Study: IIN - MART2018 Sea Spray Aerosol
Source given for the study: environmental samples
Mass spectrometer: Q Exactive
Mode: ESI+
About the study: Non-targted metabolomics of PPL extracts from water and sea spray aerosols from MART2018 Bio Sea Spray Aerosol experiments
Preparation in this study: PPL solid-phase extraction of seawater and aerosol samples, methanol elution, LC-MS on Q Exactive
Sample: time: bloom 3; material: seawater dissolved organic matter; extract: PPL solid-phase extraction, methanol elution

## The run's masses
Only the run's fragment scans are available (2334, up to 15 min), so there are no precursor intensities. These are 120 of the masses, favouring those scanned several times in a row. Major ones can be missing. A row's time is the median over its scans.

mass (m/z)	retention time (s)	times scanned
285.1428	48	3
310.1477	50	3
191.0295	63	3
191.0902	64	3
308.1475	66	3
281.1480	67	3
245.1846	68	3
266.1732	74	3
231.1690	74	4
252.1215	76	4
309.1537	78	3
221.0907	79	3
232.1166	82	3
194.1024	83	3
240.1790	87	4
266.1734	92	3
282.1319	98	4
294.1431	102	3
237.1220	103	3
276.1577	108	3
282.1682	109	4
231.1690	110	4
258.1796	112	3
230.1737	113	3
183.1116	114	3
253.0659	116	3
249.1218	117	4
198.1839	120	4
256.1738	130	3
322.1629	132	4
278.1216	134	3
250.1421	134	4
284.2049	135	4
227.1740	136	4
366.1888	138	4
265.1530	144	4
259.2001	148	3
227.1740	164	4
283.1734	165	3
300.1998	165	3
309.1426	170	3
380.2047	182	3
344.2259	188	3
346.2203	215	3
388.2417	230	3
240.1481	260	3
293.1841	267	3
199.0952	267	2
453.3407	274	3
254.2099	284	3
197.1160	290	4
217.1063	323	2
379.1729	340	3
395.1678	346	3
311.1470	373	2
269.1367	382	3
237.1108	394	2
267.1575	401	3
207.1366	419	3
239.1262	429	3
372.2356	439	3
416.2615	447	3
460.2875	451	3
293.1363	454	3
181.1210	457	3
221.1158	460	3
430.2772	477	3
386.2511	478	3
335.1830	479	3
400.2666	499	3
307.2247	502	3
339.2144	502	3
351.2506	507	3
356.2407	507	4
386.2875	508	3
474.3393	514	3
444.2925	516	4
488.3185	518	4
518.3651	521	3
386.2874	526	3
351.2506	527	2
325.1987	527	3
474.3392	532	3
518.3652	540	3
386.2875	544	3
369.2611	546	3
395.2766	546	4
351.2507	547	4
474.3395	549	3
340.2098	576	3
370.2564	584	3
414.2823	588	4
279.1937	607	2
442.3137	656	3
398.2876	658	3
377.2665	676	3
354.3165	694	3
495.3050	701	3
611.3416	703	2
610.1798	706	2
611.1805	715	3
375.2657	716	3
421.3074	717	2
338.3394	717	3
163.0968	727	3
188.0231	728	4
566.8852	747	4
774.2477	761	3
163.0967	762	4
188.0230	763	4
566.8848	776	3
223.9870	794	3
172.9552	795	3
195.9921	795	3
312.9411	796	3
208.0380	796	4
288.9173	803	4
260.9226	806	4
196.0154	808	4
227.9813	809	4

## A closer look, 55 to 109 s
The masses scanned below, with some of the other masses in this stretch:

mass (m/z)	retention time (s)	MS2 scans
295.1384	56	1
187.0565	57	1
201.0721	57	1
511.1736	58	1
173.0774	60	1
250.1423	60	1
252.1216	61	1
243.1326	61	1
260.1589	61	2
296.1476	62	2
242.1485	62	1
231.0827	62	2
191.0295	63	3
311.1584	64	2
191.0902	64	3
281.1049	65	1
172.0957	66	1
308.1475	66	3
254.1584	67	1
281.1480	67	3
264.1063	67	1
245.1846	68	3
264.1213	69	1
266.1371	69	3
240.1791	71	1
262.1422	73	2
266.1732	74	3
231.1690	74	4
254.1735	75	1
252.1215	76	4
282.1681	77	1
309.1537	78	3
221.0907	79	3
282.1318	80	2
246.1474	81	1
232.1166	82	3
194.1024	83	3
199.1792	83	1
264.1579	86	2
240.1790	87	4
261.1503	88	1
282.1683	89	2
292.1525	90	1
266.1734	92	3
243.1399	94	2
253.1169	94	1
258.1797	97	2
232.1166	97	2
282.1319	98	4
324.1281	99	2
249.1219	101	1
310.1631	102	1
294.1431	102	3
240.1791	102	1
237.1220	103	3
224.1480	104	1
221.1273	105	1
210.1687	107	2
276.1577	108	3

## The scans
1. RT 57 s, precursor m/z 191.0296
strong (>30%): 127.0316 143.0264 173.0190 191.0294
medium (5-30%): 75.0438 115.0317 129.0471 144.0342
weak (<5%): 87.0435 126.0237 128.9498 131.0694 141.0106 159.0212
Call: Likely formula C6H10N2OS2 ([M+H]+, ion C6H11N2OS2+). Confidence 0.76.
Peak assignments: m/z 191.0294 C6H11N2OS2+ precursor; m/z 173.0190 C6H9N2S2+ (H2O lost); m/z 143.0264 C5H7N2OS+ (CH4S lost); m/z 129.0471 C5H9N2S+ (CH2OS lost); m/z 127.0316 C5H7N2S+ (CH4OS lost); m/z 115.0317 C4H7N2S+ (C2H4OS lost)

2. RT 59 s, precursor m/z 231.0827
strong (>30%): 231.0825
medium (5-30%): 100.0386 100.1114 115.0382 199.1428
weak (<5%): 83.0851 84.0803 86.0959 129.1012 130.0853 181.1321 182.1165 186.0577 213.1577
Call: Fragments with one fitting formula: 100.0386 C4H6NO2+. No formula scored well. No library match.

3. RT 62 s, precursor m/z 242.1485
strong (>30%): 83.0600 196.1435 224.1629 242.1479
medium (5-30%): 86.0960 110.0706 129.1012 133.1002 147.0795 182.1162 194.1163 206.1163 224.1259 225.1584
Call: The ion is C11H20N3O3+. Another ion of the same compound would help confirm this. Confidence 0.95.
Peak assignments: m/z 242.1479 C11H20N3O3+ precursor; m/z 196.1435 C10H18N3O+ (CH2O2 lost); m/z 182.1162 C10H16NO2+ (CH4N2O lost); m/z 147.0795 C10H11O+; m/z 133.1002 C10H13+; m/z 129.1012 C6H13N2O+; m/z 110.0706 C5H8N3+; m/z 86.0960 C5H12N+; m/z 83.0600 C4H7N2+

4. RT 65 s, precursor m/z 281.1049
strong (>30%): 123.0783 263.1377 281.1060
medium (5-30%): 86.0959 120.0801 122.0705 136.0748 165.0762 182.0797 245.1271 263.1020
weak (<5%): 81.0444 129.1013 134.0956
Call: Likely formula C12H16N4O2S ([M+H]+, ion C12H17N4O2S+). Confidence 0.70.
Peak assignments: m/z 281.1060 C12H17N4O2S+ precursor; m/z 165.0762 C7H9N4O+; m/z 136.0748 C8H10NO+; m/z 134.0956 C9H12N+; m/z 129.1013 C6H13N2O+; m/z 123.0783 C6H9N3+•; m/z 122.0705 C6H8N3+; m/z 120.0801 C8H10N+; m/z 86.0959 C5H12N+; m/z 81.0444 C4H5N2+
Ranked candidates: Cc1ncc(Cn2c(C)c(CCO)sc2=O)c(N)n1 as [M+H]+ 37%; Cc1ncc(C[n+]2csc(C(O)CO)c2C)c(N)n1 as [M]+ 9%; something else 54%

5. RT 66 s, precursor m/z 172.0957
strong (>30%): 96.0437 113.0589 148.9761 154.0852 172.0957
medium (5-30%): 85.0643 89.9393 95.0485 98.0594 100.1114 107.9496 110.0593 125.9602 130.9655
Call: Tentative composition C8H14NO3+. Confidence 0.62.
Peak assignments: m/z 172.0957 C8H14NO3+ precursor; m/z 154.0852 C8H12NO2+ (H2O lost); m/z 113.0589 C6H9O2+ (C2H5NO lost); m/z 110.0593 C6H8NO+ (C2H6O2 lost); m/z 100.1114 C6H14N+ (C2O3 lost); m/z 98.0594 C5H8NO+ (C3H6O2 lost); m/z 96.0437 C5H6NO+ (C3H8O2 lost); m/z 95.0485 C6H7O+ (C2H7NO2 lost); m/z 85.0643 C5H9O+ (C3H5NO2 lost)

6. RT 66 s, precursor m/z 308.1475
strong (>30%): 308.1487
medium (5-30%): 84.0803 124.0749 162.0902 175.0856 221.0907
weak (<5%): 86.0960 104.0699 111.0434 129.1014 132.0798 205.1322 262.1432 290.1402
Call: The ion is C16H22NO5+. Confidence 0.99.
Peak assignments: m/z 308.1487 C16H22NO5+ precursor; m/z 162.0902 C10H12NO+; m/z 132.0798 C9H10N+; m/z 124.0749 C7H10NO+; m/z 111.0434 C6H7O2+; m/z 104.0699 C4H10NO2+; m/z 86.0960 C5H12N+; m/z 84.0803 C5H10N+

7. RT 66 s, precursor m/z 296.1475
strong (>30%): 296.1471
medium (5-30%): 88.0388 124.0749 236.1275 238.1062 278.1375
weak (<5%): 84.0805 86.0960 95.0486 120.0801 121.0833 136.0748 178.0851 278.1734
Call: The ion is C15H22NO5+. Confidence 0.99.
Peak assignments: m/z 296.1471 C15H22NO5+ precursor; m/z 278.1375 C15H20NO4+ (H2O lost); m/z 238.1062 C12H16NO4+ (C3H6O lost); m/z 236.1275 C13H18NO3+ (C2H4O2 lost); m/z 178.0851 C10H12NO2+; m/z 136.0748 C8H10NO+; m/z 124.0749 C7H10NO+; m/z 120.0801 C8H10N+; m/z 95.0486 C6H7O+; m/z 88.0388 C3H6NO2+; m/z 86.0960 C5H12N+; m/z 84.0805 C5H10N+

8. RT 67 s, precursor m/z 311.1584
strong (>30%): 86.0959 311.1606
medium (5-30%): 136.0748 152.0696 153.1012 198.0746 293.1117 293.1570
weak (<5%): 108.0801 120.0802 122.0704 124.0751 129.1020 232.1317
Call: Candidate ion formulas, none certain: C15H23N2O5+, score 0.86. The first would be C15H22N2O5 as [M+H]+. If C15H23N2O5+: fragments: 198.0746 C9H12NO4+, 153.1012 C8H13N2O+, 152.0696 C8H10NO2+, 136.0748 C8H10NO+, 86.0959 C5H12N+. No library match.

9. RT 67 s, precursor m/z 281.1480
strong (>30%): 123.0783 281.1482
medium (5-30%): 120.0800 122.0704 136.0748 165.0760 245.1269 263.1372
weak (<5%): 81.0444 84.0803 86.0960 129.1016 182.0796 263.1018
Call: The ion is C14H21N2O4+.

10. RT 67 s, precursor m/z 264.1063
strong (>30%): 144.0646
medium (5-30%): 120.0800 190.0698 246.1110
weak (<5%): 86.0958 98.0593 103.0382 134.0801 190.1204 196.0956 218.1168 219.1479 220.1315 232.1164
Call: Likely formula C10H17NO7 ([M+H]+, ion C10H18NO7+). Confidence 0.77.
Peak assignments: m/z 190.0698 C7H12NO5+ (C3H6O2 lost); m/z 144.0646 C6H10NO3+; m/z 120.0800 C8H10N+
Ranked candidates for C10H17NO7 [M+H]+: CC(O)C(NC(CCCC(=O)O)C(=O)O)C(=O)O 10%; 2-acetamido-5-(2,3-dihydroxypropoxy)-5-oxopentanoic acid, CC(=O)NC(CCC(=O)OCC(O)CO)C(=O)O 8%; something else 82%

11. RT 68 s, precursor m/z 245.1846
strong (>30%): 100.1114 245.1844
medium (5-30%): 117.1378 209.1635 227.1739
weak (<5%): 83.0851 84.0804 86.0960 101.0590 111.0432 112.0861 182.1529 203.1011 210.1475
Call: Likely formula C12H24N2O3 ([M+H]+, ion C12H25N2O3+). Confidence 0.99.
Peak assignments: m/z 245.1844 C12H25N2O3+ precursor; m/z 227.1739 C12H23N2O2+ (H2O lost); m/z 209.1635 C12H21N2O+ (2 H2O lost); m/z 117.1378 C6H17N2+; m/z 100.1114 C6H14N+; m/z 83.0851 C6H11+
Ranked candidates for C12H24N2O3 [M+H]+: 6-(6-aminohexylamino)-6-oxohexanoic acid, NCCCCCCNC(=O)CCCCC(=O)O (in silico) 22%; something else 78%

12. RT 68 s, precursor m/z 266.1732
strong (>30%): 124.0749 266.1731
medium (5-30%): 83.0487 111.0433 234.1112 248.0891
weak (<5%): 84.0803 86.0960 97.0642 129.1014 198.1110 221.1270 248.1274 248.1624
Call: The ion is C15H24NO3+. Confidence 0.99.
Peak assignments: m/z 266.1731 C15H24NO3+ precursor; m/z 248.1624 C15H22NO2+ (H2O lost); m/z 198.1110 C10H16NO3+ (C5H8 lost); m/z 124.0749 C7H10NO+; m/z 111.0433 C6H7O2+; m/z 97.0642 C6H9O+; m/z 86.0960 C5H12N+; m/z 84.0803 C5H10N+; m/z 83.0487 C5H7O+

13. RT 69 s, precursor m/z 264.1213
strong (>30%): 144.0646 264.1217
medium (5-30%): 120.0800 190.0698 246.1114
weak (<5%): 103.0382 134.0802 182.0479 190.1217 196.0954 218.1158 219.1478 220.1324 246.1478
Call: Likely formula C14H17NO4 ([M+H]+, ion C14H18NO4+). Confidence 0.77.
Peak assignments: m/z 264.1217 C14H18NO4+ precursor; m/z 246.1114 C14H16NO3+ (H2O lost); m/z 144.0646 C6H10NO3+; m/z 120.0800 C8H10N+
Ranked candidates for C14H17NO4 [M+H]+: 2-morpholin-4-yl-4-oxo-4-phenylbutanoic acid, O=C(CC(C(=O)O)N1CCOCC1)c1ccccc1 31%; something else 69%

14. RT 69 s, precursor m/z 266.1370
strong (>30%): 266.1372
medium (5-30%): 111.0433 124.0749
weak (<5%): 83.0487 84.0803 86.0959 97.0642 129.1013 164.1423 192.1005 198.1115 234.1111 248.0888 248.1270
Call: The ion is C14H20NO4+. Confidence 0.99.
Peak assignments: m/z 266.1372 C14H20NO4+ precursor; m/z 248.1270 C14H18NO3+ (H2O lost); m/z 234.1111 C13H16NO3+ (CH4O lost); m/z 198.1115 C10H16NO3+ (C4H4O lost); m/z 192.1005 C11H14NO2+ (C3H6O2 lost); m/z 164.1423 C11H18N+; m/z 124.0749 C7H10NO+; m/z 111.0433 C6H7O2+; m/z 97.0642 C6H9O+; m/z 86.0959 C5H12N+; m/z 84.0803 C5H10N+; m/z 83.0487 C5H7O+

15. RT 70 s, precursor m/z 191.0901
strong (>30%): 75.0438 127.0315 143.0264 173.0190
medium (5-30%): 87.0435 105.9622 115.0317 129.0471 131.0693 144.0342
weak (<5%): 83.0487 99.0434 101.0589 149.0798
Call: Tentative composition C8H15O5+. Some main peaks are unassigned, so the spectrum may be mixed.

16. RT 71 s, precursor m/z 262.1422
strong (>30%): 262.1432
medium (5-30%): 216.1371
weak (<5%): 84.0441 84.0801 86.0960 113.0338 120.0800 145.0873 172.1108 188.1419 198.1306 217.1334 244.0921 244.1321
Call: The ion is C15H20NO3+. Confidence 1.00.
Peak assignments: m/z 262.1432 C15H20NO3+ precursor; m/z 244.1321 C15H18NO2+ (H2O lost); m/z 216.1371 C14H18NO+ (CH2O2 lost); m/z 188.1419 C13H18N+ (C2H2O3 lost); m/z 172.1108 C12H14N+ (C3H6O3 lost); m/z 120.0800 C8H10N+; m/z 86.0960 C5H12N+; m/z 84.0801 C5H10N+; m/z 84.0441 C4H6NO+

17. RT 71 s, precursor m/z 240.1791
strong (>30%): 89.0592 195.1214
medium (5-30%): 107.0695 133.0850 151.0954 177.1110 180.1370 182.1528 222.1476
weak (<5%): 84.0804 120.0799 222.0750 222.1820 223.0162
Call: Likely formula C10H22O5 ([M+NH4]+, ion C10H26NO5+). Confidence 0.92.
Peak assignments: m/z 195.1214 C8H19O5+ (C2H7N lost); m/z 177.1110 C8H17O4+; m/z 151.0954 C6H15O4+ (C4H11NO lost); m/z 107.0695 C4H11O3+; m/z 89.0592 C4H9O2+
Ranked candidates for C10H22O5 [M+NH4]+: 3,6,9,12-Tetraoxatetradecan-1-ol, CCOCCOCCOCCOCCO 25%; something else 75%

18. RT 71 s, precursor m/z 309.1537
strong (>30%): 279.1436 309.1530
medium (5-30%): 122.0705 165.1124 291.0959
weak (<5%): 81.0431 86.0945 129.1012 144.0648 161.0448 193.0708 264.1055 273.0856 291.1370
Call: Mass differences fit CH2O to 279.1436. Fragments with one fitting formula: 165.1124 C8H13N4+, 144.0648 C6H10NO3+, 122.0705 C6H8N3+. Candidate ion formulas, none certain: C14H21N4O4+, score 0.35. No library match.

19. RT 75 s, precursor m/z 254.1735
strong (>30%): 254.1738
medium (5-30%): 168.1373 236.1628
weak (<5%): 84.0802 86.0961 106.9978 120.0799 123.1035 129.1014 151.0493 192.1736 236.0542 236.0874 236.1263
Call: The ion is C14H24NO3+. Confidence 0.97.
Peak assignments: m/z 254.1738 C14H24NO3+ precursor; m/z 236.1628 C14H22NO2+ (H2O lost); m/z 192.1736 C13H22N+ (CH2O3 lost); m/z 168.1373 C10H18NO+ (C4H6O2 lost); m/z 120.0799 C8H10N+; m/z 86.0961 C5H12N+; m/z 84.0802 C5H10N+

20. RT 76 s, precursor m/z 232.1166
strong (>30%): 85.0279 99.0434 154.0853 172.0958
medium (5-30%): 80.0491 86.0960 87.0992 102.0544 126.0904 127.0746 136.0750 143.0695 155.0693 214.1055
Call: Likely formula C10H17NO5 ([M+H]+, ion C10H18NO5+). Confidence 0.85.
Peak assignments: m/z 214.1055 C10H16NO4+ (H2O lost); m/z 172.0958 C8H14NO3+ (C2H4O2 lost); m/z 155.0693 C8H11O3+ (C2H7NO2 lost); m/z 154.0853 C8H12NO2+ (C2H6O3 lost); m/z 143.0695 C7H11O3+ (C3H7NO2 lost); m/z 136.0750 C8H10NO+; m/z 127.0746 C7H11O2+; m/z 126.0904 C7H12NO+; m/z 102.0544 C4H8NO2+; m/z 99.0434 C5H7O2+; m/z 86.0960 C5H12N+; m/z 85.0279 C4H5O2+; m/z 80.0491 C5H6N+

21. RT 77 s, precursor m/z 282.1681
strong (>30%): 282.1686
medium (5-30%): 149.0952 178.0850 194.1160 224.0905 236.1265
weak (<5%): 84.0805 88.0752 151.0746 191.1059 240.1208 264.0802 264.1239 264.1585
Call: The ion is C15H24NO4+. Confidence 1.00.
Peak assignments: m/z 282.1686 C15H24NO4+ precursor; m/z 264.1585 C15H22NO3+ (H2O lost); m/z 240.1208 C12H18NO4+ (C3H6 lost); m/z 236.1265 C13H18NO3+ (C2H6O lost); m/z 224.0905 C11H14NO4+ (C4H10 lost); m/z 194.1160 C11H16NO2+ (C4H8O2 lost); m/z 191.1059 C12H15O2+ (C3H9NO2 lost); m/z 178.0850 C10H12NO2+; m/z 151.0746 C9H11O2+; m/z 149.0952 C10H13O+; m/z 88.0752 C4H10NO+; m/z 84.0805 C5H10N+

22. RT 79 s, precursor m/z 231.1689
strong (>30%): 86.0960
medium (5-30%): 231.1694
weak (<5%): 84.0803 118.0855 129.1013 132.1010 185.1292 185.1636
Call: [M+H]+ of C11H22N2O3; a weak lead is H-Ile-Val-OH, CCC(C)C(N)C(=O)NC(C(=O)O)C(C)C or something close to it. Confidence 0.51.
Peak assignments: m/z 231.1694 C11H23N2O3+ precursor; m/z 185.1636 C10H21N2O+ (CH2O2 lost); m/z 132.1010 C6H14NO2+ (C5H9NO lost); m/z 86.0960 C5H12N+

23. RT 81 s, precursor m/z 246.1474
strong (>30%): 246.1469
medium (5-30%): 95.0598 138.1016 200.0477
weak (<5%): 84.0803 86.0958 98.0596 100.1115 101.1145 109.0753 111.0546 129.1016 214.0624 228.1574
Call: Tentative composition C15H20NO2+. A better scan would help confirm this.

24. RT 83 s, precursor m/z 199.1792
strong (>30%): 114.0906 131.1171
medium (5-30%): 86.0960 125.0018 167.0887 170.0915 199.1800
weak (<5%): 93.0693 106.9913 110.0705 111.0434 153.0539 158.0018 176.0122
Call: Likely formula C11H22N2O ([M+H]+, ion C11H23N2O+). Confidence 0.93.
Peak assignments: m/z 199.1800 C11H23N2O+ precursor; m/z 131.1171 C6H15N2O+ (C5H8 lost); m/z 114.0906 C6H12NO+ (C5H11N lost); m/z 86.0960 C5H12N+
Ranked candidates for C11H22N2O [M+H]+: CC(=O)NCCCCNC1CCCC1 16%; something else 84%

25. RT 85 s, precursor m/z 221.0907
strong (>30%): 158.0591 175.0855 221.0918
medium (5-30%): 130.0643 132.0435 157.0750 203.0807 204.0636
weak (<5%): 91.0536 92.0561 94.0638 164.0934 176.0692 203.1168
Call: Tentatively Oxindolylalanine, NC(CC1C(=O)Nc2ccccc21)C(=O)O (C11H12N2O3, [M+H]+). Confidence 0.64.
Peak assignments: m/z 221.0918 C11H13N2O3+ precursor; m/z 204.0636 C11H10NO3+ (NH3 lost); m/z 203.0807 C11H11N2O2+ (H2O lost); m/z 175.0855 C10H11N2O+ (CH2O2 lost); m/z 158.0591 C10H8NO+ (CH5NO2 lost); m/z 157.0750 C10H9N2+ (CH2O2 + H2O lost); m/z 132.0435 C8H6NO+ (C3H7NO2 lost); m/z 130.0643 C9H8N+ (C2H5NO3 lost)
Ranked candidates for C11H12N2O3 [M+H]+: Oxindolylalanine, NC(CC1C(=O)Nc2ccccc21)C(=O)O 64%; O=C(O)C1CC2c3ccccc3NOC2N1 4%; 2-(3-amino-2-oxo-3,4-dihydro-1H-quinolin-4-yl)acetic acid, NC1C(=O)Nc2ccccc2C1CC(=O)O 4%; O=C(O)C1CC2(O)c3ccccc3NC2N1 3%; something else 25%

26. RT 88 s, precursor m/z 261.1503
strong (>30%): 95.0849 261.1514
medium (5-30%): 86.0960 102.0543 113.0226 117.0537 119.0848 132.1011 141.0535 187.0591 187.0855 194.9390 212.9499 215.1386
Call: Fragments with one fitting formula: 117.0537 C5H9O3+, 95.0849 C7H11+. No formula scored well. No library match.

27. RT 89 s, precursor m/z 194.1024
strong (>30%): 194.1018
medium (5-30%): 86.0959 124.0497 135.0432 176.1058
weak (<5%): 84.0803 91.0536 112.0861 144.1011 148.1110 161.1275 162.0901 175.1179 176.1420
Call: Likely formula C8H11N5O ([M+H]+, ion C8H12N5O+).

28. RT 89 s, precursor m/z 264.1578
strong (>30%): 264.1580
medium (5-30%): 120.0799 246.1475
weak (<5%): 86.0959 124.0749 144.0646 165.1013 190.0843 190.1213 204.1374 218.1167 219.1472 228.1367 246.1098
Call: The ion is C15H22NO3+. Another ion of the same compound would help confirm this. Confidence 0.95.
Peak assignments: m/z 264.1580 C15H22NO3+ precursor; m/z 246.1475 C15H20NO2+ (H2O lost); m/z 228.1367 C15H18NO+ (2 H2O lost); m/z 218.1167 C13H16NO2+ (C2H6O lost); m/z 204.1374 C13H18NO+ (C2H4O2 lost); m/z 190.1213 C12H16NO+ (C3H6O2 lost); m/z 190.0843 C11H12NO2+ (C4H10O lost); m/z 144.0646 C6H10NO3+; m/z 124.0749 C7H10NO+; m/z 120.0799 C8H10N+; m/z 86.0959 C5H12N+

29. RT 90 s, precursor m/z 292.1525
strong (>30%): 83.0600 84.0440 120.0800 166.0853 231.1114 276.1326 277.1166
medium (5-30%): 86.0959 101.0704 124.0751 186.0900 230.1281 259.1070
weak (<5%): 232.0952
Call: Likely formula C16H21NO4 ([M+H]+, ion C16H22NO4+). Some main peaks are unassigned, so the spectrum may be mixed.

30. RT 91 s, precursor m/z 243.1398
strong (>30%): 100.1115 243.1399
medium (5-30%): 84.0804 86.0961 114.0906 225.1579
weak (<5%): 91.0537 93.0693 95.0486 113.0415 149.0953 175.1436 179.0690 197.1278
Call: Fragments with one fitting formula: 95.0486 C6H7O+, 93.0693 C7H9+. No formula scored well. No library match.

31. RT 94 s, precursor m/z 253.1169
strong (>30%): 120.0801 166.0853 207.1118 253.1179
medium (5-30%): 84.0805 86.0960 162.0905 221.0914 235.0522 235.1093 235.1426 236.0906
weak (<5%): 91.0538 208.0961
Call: [M+H]+ of C12H16N2O4; probably Ser-phe, NC(CO)C(=O)NC(Cc1ccccc1)C(=O)O or a near isomer. Confidence 0.87.
Peak assignments: m/z 253.1179 C12H17N2O4+ precursor; m/z 236.0906 C12H14NO4+ (NH3 lost); m/z 221.0914 C11H13N2O3+ (CH4O lost); m/z 208.0961 C11H14NO3+ (CH3NO lost); m/z 207.1118 C11H15N2O2+ (CH2O2 lost); m/z 166.0853 C9H12NO2+ (C3H5NO2 lost); m/z 162.0905 C10H12NO+ (C2H5NO3 lost); m/z 120.0801 C8H10N+; m/z 91.0538 C7H7+; m/z 86.0960 C5H12N+; m/z 84.0805 C5H10N+

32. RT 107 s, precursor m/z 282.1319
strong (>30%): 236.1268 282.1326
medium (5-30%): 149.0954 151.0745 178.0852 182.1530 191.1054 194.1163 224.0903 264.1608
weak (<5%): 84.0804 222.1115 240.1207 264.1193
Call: Likely formula C14H19NO5 ([M+H]+, ion C14H20NO5+). Confidence 0.93.
Peak assignments: m/z 282.1326 C14H20NO5+ precursor; m/z 240.1207 C12H18NO4+ (C2H2O lost); m/z 236.1268 C13H18NO3+ (CH2O2 lost); m/z 224.0903 C11H14NO4+ (C3H6O lost); m/z 222.1115 C12H16NO3+ (C2H4O2 lost); m/z 194.1163 C11H16NO2+ (C3H4O3 lost); m/z 191.1054 C12H15O2+ (C2H5NO3 lost); m/z 182.1530 C11H20NO+ (C3O4 lost); m/z 178.0852 C10H12NO2+; m/z 151.0745 C9H11O2+; m/z 149.0954 C10H13O+; m/z 84.0804 C5H10N+
Ranked candidates for C14H19NO5 [M+H]+: CC(=O)C=CC=C(C)C1CNC(C(=O)O)C1CC(=O)O (in silico) 22%; something else 78%

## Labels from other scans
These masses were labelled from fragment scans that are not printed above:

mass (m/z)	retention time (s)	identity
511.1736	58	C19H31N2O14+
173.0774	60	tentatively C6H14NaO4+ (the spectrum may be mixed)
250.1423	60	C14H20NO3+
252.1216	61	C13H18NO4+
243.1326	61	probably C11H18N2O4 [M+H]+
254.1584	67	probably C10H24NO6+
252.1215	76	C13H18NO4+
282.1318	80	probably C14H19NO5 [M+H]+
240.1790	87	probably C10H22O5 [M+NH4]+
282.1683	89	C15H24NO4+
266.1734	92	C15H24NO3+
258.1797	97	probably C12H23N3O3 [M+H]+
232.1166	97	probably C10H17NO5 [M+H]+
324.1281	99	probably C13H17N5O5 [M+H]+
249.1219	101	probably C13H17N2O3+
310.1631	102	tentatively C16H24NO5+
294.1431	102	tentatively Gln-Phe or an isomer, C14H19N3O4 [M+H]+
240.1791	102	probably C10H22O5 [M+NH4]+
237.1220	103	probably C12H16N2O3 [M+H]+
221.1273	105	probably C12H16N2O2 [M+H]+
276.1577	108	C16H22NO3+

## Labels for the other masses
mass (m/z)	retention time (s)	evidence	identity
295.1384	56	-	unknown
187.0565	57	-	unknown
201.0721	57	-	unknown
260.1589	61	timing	probably [M+NH4]+ of the molecule that gives 243.1326 (C11H18N2O4)
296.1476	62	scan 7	C15H22NO5+
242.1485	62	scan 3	probably C11H20N3O3+
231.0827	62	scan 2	unknown
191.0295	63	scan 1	probably C6H10N2OS2 [M+H]+
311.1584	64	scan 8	unknown
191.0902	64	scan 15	tentatively C8H15O5+ (the spectrum may be mixed)
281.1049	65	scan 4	probably C12H16N4O2S [M+H]+
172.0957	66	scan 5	tentatively C8H14NO3+
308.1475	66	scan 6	C16H22NO5+
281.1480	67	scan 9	probably C14H21N2O4+
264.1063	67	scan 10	probably C10H17NO7 [M+H]+
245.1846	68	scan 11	probably C12H24N2O3 [M+H]+
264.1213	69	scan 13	probably C14H17NO4 [M+H]+
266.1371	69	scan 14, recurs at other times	C14H20NO4+ (perhaps background, or a peak's tail)
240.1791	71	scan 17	probably C10H22O5 [M+NH4]+
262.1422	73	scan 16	C15H20NO3+
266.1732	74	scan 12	C15H24NO3+
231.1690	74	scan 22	tentatively H-Ile-Val-OH or an isomer, C11H22N2O3 [M+H]+
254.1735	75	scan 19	C14H24NO3+
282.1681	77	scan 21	C15H24NO4+
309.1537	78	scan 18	unknown
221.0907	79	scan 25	tentatively Oxindolylalanine, C11H12N2O3 [M+H]+
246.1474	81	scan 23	tentatively C15H20NO2+
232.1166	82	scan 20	probably C10H17NO5 [M+H]+
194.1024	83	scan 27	probably C8H11N5O [M+H]+
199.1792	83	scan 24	probably C11H22N2O [M+H]+
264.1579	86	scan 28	probably C15H22NO3+
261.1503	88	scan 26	unknown
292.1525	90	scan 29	probably C16H21NO4 [M+H]+ (the spectrum may be mixed)
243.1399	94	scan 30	unknown
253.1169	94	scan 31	likely Ser-phe or an isomer, C12H16N2O4 [M+H]+
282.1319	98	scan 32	probably C14H19NO5 [M+H]+
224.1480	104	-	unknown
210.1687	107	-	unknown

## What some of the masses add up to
- At 61 s, 2 masses probably come from one molecule, C11H18N2O4: 243.1326 [M+H]+ and 260.1589 [M+NH4]+.